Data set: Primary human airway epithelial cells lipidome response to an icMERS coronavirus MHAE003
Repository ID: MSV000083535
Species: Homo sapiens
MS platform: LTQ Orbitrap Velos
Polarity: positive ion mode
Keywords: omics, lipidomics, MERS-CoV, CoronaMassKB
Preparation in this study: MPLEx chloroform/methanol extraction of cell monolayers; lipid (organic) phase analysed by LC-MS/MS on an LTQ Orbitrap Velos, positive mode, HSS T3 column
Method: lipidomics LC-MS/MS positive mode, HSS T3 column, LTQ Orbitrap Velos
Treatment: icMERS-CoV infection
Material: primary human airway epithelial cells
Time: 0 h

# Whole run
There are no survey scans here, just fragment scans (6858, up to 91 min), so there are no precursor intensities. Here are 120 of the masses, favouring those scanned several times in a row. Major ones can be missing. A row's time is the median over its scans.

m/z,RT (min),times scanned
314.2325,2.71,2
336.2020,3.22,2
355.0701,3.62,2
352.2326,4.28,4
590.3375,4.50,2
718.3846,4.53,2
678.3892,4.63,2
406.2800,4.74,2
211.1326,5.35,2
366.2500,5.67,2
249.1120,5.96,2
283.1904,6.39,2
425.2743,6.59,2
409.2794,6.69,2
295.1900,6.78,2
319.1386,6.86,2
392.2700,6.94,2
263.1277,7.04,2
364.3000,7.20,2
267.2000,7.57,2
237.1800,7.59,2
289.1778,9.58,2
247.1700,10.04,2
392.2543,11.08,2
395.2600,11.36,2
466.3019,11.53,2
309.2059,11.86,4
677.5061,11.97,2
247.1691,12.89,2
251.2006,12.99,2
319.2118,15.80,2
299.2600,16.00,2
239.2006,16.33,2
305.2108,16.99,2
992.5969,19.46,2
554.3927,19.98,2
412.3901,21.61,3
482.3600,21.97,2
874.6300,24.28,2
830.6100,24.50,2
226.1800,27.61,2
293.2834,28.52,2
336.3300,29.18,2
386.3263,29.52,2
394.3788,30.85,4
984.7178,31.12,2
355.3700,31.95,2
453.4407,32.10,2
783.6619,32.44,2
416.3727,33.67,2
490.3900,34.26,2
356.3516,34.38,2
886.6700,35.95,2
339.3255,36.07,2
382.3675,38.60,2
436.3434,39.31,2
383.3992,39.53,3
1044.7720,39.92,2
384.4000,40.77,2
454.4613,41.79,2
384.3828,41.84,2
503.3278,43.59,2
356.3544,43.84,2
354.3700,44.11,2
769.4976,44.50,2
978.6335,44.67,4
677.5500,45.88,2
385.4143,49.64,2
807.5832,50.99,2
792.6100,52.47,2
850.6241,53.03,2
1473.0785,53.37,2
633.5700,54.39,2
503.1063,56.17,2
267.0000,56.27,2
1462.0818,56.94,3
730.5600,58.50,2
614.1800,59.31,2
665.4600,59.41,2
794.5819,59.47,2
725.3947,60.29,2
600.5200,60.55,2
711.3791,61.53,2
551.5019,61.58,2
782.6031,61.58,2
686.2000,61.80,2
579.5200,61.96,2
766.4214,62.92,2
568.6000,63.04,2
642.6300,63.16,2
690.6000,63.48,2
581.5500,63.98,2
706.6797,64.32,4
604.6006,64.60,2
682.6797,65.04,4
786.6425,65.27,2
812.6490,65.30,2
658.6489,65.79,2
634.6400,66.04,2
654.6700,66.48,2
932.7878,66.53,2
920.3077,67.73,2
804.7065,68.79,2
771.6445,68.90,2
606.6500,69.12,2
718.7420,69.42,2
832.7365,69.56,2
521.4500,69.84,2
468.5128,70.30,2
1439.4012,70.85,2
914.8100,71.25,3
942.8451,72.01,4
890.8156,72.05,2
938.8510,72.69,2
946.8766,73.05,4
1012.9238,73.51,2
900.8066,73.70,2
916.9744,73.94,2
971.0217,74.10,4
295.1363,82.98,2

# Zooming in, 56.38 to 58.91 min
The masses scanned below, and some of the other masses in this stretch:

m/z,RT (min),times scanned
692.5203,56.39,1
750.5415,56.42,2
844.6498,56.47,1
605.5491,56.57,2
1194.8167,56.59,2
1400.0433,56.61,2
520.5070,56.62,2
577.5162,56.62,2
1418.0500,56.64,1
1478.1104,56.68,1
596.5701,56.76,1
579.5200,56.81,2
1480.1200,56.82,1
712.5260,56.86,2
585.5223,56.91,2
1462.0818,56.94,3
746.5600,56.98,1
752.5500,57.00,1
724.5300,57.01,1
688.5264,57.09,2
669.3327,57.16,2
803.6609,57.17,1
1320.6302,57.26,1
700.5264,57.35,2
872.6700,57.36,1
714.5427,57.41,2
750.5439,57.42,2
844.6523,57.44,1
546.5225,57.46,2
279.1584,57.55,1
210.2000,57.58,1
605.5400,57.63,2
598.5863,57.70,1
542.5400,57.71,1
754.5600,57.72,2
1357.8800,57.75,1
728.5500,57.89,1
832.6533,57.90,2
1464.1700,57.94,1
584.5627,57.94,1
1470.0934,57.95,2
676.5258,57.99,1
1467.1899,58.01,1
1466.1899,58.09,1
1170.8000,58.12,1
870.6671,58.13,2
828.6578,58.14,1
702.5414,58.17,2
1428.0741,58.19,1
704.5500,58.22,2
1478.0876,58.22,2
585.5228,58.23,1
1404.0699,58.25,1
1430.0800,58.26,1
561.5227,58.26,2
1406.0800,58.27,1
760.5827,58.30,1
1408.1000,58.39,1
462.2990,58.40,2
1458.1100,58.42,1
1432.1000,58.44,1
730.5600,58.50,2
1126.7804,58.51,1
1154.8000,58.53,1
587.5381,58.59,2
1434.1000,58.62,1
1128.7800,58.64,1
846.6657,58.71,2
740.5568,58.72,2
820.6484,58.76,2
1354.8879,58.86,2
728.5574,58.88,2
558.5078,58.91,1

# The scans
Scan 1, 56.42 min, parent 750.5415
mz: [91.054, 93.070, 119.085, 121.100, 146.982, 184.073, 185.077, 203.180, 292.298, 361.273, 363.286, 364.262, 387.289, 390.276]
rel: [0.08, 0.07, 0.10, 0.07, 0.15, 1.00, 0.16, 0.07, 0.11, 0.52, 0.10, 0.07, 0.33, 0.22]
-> Composition C43H77NO7P+; not identified further.
Annotated peaks:
390.276 C20H41NO4P+
387.289 C25H39O3+
361.273 C23H37O3+
292.298 C20H38N+
203.180 C15H23+
184.073 C5H15NO4P+
121.100 C9H13+
119.085 C9H11+
93.070 C7H9+
91.054 C7H7+

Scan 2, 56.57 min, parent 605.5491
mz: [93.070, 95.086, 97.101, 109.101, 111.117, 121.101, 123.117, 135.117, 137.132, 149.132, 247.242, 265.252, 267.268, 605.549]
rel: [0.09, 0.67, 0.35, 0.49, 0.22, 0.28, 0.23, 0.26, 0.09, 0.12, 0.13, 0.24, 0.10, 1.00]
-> Composition C39H73O4+; not identified further.
Annotated peaks:
605.549 C39H73O4+ (precursor)
267.268 C18H35O+
265.252 C18H33O+
247.242 C18H31+
149.132 C11H17+
137.132 C10H17+
135.117 C10H15+
123.117 C9H15+
121.101 C9H13+
111.117 C8H15+
109.101 C8H13+
97.101 C7H13+
95.086 C7H11+
93.070 C7H9+

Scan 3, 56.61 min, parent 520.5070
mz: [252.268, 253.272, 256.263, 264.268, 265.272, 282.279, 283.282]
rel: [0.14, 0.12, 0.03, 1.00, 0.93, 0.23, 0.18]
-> Level 3: Cer 18:1;O2/16:0 | C34H67NO3 | [M+H-H2O]+. Double-bond positions are not determined.
Annotated peaks:
282.279 C18H36NO+
264.268 C18H34N+
252.268 C17H34N+

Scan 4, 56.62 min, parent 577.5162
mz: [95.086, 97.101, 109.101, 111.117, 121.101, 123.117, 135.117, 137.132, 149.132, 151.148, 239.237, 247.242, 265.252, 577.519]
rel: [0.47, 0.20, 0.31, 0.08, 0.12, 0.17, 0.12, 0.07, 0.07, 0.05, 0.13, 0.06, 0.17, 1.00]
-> Composition C37H69O4+; not identified further. Likely class: Glycerolipids.
Annotated peaks:
577.519 C37H69O4+ (precursor)
265.252 C18H33O+
247.242 C18H31+
239.237 C16H31O+
151.148 C11H19+
149.132 C11H17+
137.132 C10H17+
135.117 C10H15+
123.117 C9H15+
121.101 C9H13+
111.117 C8H15+
109.101 C8H13+
97.101 C7H13+
95.086 C7H11+

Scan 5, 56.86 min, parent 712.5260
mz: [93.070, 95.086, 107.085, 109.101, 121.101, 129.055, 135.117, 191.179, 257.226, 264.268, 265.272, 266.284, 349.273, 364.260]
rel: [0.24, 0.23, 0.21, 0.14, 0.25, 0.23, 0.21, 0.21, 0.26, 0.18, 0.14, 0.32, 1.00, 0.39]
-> Composition C40H75NO7P+; not identified further. Likely class: Glycerophospholipids.
Annotated peaks:
364.260 C18H39NO4P+
349.273 C22H37O3+
266.284 C18H36N+
264.268 C18H34N+
257.226 C19H29+
191.179 C14H23+
135.117 C10H15+
129.055 C6H9O3+
121.101 C9H13+
109.101 C8H13+
107.085 C8H11+
95.086 C7H11+
93.070 C7H9+

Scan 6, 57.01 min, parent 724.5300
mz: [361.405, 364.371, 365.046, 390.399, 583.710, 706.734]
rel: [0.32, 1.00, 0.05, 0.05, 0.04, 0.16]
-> Best ion formula, uncertain: C41H75NO7P+. This scan alone may not settle the call.

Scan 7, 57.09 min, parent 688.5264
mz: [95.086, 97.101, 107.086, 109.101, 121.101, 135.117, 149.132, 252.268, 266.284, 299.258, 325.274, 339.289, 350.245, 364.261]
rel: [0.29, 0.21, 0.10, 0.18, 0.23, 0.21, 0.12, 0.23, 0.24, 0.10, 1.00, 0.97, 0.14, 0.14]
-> Ion C38H75NO7P+, likely [M+H]+ of C38H74NO7P; structure open. Likely class: Glycerophospholipids.
Annotated peaks:
350.245 C17H37NO4P+
339.289 C21H39O3+
325.274 C20H37O3+
299.258 C18H35O3+
266.284 C18H36N+
252.268 C17H34N+
149.132 C11H17+
135.117 C10H15+
121.101 C9H13+
109.101 C8H13+
107.086 C8H11+
97.101 C7H13+
95.086 C7H11+

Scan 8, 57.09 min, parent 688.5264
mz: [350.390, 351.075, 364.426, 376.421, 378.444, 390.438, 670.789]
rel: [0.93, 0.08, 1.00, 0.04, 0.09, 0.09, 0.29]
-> Composition C38H75NO7P+; not identified further. This scan alone may not settle the call. Some main peaks are unassigned, so the spectrum may be mixed.

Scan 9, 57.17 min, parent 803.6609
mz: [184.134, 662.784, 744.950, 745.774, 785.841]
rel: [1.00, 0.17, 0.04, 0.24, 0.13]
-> Likely the lipid SM 40:1;O3 (C45H91N2O7P, [M+H]+). This scan alone may not settle the call.
Annotated peaks:
184.134 C10H18NO2+

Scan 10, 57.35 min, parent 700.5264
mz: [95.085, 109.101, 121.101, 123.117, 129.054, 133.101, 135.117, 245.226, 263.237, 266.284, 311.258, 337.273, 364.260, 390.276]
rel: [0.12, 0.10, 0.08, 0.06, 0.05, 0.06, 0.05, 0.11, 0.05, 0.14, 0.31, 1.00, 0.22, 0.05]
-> Level 3: C39H74NO7P | [M+H]+ | PE O-34:3 or isomer. Only the total of carbons and double bonds is known. Belongs to ether phosphatidylethanolamine.
Annotated peaks:
364.260 C18H39NO4P+
337.273 C21H37O3+
266.284 C18H36N+
263.237 C18H31O+
245.226 C18H29+
135.117 C10H15+
133.101 C10H13+
123.117 C9H15+
121.101 C9H13+
109.101 C8H13+
95.085 C7H11+

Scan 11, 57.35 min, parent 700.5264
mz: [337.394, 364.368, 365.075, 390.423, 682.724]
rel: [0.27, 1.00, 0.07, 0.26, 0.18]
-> Best ion formula, uncertain: C39H75NO7P+.

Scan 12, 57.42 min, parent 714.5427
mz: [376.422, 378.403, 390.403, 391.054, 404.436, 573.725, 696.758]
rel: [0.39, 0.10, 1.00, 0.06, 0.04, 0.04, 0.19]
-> Composition C40H77NO7P+; not identified further. This scan alone may not settle the call. Some main peaks are unassigned, so the spectrum may be mixed.

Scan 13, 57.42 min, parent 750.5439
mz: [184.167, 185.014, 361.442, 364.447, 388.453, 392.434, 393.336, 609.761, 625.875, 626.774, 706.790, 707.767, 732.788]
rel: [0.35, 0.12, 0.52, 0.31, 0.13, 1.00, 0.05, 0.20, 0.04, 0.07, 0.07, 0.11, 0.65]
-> Best ion formula, uncertain: C43H77NO7P+. This scan alone may not settle the call. Some main peaks are unassigned, so the spectrum may be mixed.

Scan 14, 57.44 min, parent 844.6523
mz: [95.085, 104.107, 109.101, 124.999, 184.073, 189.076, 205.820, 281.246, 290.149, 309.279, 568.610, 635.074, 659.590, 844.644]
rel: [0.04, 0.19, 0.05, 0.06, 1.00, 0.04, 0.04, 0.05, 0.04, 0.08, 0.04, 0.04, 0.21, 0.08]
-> By mass alone: 109.101 C8H13+, 104.107 C5H14NO+. Possible markers: 104.107 (choline).

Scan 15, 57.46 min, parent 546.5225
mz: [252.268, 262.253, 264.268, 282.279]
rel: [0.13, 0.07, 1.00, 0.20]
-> Lipid: Cer 18:1;O2/18:1 (C36H69NO3, [M+H-H2O]+). Double-bond positions are not determined.
Annotated peaks:
282.279 C18H36NO+
264.268 C18H34N+
262.253 C18H32N+
252.268 C17H34N+

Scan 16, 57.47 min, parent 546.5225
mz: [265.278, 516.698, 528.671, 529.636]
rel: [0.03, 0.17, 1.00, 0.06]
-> Composition C36H68NO2+; not identified further. This scan alone may not settle the call. Some main peaks are unassigned, so the spectrum may be mixed.

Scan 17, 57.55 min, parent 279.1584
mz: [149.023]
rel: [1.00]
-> [M+H]+ of C16H22O4; a weak lead is Dibutyl phthalate, CCCCOC(=O)c1ccccc1C(=O)OCCCC or something close to it. Likely class: Benzene and substituted derivatives.
Annotated peaks:
149.023 C8H5O3+

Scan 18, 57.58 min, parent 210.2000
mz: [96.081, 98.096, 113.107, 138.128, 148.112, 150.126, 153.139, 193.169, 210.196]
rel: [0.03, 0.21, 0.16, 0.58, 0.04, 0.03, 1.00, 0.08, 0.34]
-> No annotation.

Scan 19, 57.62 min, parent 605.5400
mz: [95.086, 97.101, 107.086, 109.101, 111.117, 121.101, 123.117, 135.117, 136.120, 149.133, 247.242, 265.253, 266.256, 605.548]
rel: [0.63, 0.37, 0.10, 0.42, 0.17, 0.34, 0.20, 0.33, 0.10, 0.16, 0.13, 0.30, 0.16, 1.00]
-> By mass alone: 149.133 C11H17+, 135.117 C10H15+, 123.117 C9H15+, 121.101 C9H13+, 111.117 C8H15+, 109.101 C8H13+, 107.086 C8H11+, 97.101 C7H13+, 95.086 C7H11+. Formula candidates: C41H69N2O+, score 0.43.

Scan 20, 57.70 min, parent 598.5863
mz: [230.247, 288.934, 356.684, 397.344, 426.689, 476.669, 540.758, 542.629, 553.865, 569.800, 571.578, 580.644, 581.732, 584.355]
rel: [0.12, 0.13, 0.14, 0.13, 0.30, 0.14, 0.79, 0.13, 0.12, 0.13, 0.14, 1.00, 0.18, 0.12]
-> Likely inorganic or metal-containing ion.

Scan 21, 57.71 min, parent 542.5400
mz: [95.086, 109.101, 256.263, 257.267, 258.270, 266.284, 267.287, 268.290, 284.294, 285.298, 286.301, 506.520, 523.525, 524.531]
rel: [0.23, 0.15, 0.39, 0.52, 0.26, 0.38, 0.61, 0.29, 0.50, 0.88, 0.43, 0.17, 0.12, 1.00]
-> Precursor loses H2O to 524.531, 2 H2O to 506.520. By mass alone: 109.101 C8H13+, 95.086 C7H11+.

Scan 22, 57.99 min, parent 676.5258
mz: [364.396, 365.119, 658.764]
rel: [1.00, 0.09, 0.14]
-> Composition C37H75NO7P+; not identified further. This scan alone may not settle the call.

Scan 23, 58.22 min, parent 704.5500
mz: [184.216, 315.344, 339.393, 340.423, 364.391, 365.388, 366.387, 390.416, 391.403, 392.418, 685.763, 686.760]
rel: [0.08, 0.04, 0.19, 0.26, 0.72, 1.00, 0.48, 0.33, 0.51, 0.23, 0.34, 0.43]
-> Best ion formula, uncertain: C39H77NO7P+. What was isolated is the M+2 isotope of that ion.

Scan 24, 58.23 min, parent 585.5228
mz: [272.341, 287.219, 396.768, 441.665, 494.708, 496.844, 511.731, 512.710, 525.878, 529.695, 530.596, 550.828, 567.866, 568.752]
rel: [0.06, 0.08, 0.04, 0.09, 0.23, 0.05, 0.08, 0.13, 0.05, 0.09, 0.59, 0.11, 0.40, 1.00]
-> Likely inorganic or metal-containing ion.

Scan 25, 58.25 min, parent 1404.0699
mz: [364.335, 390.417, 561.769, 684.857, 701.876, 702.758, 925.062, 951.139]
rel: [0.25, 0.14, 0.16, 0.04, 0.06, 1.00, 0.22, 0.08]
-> Best ion formula, uncertain: C78H153N2O14P2+. This ion alone may not settle the call. Some main peaks are unassigned, so the spectrum may be mixed.

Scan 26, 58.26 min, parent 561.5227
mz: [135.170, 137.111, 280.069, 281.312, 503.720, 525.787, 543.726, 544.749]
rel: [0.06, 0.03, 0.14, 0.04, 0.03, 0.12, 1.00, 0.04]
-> Likely inorganic or metal-containing ion.

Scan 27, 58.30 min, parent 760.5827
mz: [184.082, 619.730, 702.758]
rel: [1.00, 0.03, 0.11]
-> Composition C42H83NO8P+; not identified further.

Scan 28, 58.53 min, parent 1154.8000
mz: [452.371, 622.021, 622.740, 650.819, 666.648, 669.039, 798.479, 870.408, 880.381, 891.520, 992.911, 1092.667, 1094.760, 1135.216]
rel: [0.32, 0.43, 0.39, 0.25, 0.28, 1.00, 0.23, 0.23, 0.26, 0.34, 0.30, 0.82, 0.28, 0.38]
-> Best ion formula, uncertain: C54H104N15O12+. Some main peaks are unassigned, so the spectrum may be mixed.

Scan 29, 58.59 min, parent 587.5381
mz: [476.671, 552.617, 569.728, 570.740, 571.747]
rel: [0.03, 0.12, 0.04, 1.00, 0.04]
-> Likely inorganic or metal-containing ion.

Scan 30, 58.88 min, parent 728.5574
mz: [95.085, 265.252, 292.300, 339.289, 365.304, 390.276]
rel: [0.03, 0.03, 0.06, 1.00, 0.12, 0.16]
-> Ion C41H79NO7P+, likely [M+H]+ of C41H78NO7P; structure open.
Annotated peaks:
390.276 C20H41NO4P+
365.304 C23H41O3+
339.289 C21H39O3+
292.300 C20H38N+

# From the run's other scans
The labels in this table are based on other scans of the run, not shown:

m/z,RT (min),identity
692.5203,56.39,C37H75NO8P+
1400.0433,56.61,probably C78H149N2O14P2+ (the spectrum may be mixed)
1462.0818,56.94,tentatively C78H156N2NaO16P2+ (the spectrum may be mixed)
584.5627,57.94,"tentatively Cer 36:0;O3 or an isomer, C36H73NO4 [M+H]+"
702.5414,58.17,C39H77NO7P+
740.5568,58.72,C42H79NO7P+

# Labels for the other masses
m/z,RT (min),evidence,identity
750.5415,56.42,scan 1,C43H77NO7P+
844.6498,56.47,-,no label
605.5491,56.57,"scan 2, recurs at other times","C39H73O4+ (perhaps background, or a peak's tail)"
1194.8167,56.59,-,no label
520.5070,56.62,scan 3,"Cer 18:1;O2/16:0, C34H67NO3 [M+H-H2O]+"
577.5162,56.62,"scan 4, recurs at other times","C37H69O4+ (perhaps background, or a peak's tail)"
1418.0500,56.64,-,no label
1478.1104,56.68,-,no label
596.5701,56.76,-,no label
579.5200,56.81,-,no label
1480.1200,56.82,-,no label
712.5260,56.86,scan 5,C40H75NO7P+
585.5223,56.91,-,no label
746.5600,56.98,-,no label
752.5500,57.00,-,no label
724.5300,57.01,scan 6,tentatively C41H75NO7P+
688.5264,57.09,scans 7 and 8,probably C38H74NO7P [M+H]+
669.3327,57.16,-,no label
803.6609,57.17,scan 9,"likely SM 40:1;O3, C45H91N2O7P [M+H]+"
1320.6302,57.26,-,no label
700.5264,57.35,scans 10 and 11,"tentatively PE O-34:3 or an isomer, C39H74NO7P [M+H]+"
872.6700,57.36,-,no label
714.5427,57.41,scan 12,probably C40H77NO7P+ (the spectrum may be mixed)
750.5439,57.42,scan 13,tentatively C43H77NO7P+ (the spectrum may be mixed)
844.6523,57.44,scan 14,no label
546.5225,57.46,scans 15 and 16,"Cer 18:1;O2/18:1, C36H69NO3 [M+H-H2O]+"
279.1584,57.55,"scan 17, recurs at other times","tentatively Dibutyl phthalate or an isomer, C16H22O4 [M+H]+, usually a lab contaminant (perhaps background, or a peak's tail)"
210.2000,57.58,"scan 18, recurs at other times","no label (perhaps background, or a peak's tail)"
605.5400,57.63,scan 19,no label
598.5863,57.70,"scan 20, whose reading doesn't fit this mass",no label
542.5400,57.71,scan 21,no label
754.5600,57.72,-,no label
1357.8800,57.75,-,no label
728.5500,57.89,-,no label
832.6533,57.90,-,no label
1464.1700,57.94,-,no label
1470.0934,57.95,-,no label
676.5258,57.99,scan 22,probably C37H75NO7P+
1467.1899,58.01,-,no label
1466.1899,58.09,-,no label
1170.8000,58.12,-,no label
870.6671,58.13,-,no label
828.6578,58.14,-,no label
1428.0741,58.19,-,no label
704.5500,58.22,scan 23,perhaps an isotope peak of C39H77NO7P+
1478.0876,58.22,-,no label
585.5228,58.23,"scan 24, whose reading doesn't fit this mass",no label
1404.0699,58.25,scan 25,tentatively C78H153N2O14P2+ (the spectrum may be mixed)
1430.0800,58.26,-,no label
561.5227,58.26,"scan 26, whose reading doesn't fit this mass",no label
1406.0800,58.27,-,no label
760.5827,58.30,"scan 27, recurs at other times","probably C42H83NO8P+ (perhaps background, or a peak's tail)"
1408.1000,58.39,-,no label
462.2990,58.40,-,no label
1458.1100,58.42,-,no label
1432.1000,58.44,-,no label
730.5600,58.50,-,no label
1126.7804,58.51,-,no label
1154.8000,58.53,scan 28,tentatively C54H104N15O12+ (the spectrum may be mixed)
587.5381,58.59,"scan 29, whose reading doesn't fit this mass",no label
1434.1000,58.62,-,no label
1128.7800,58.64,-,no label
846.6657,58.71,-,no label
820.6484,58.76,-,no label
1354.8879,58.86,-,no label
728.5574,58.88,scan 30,probably C41H78NO7P [M+H]+
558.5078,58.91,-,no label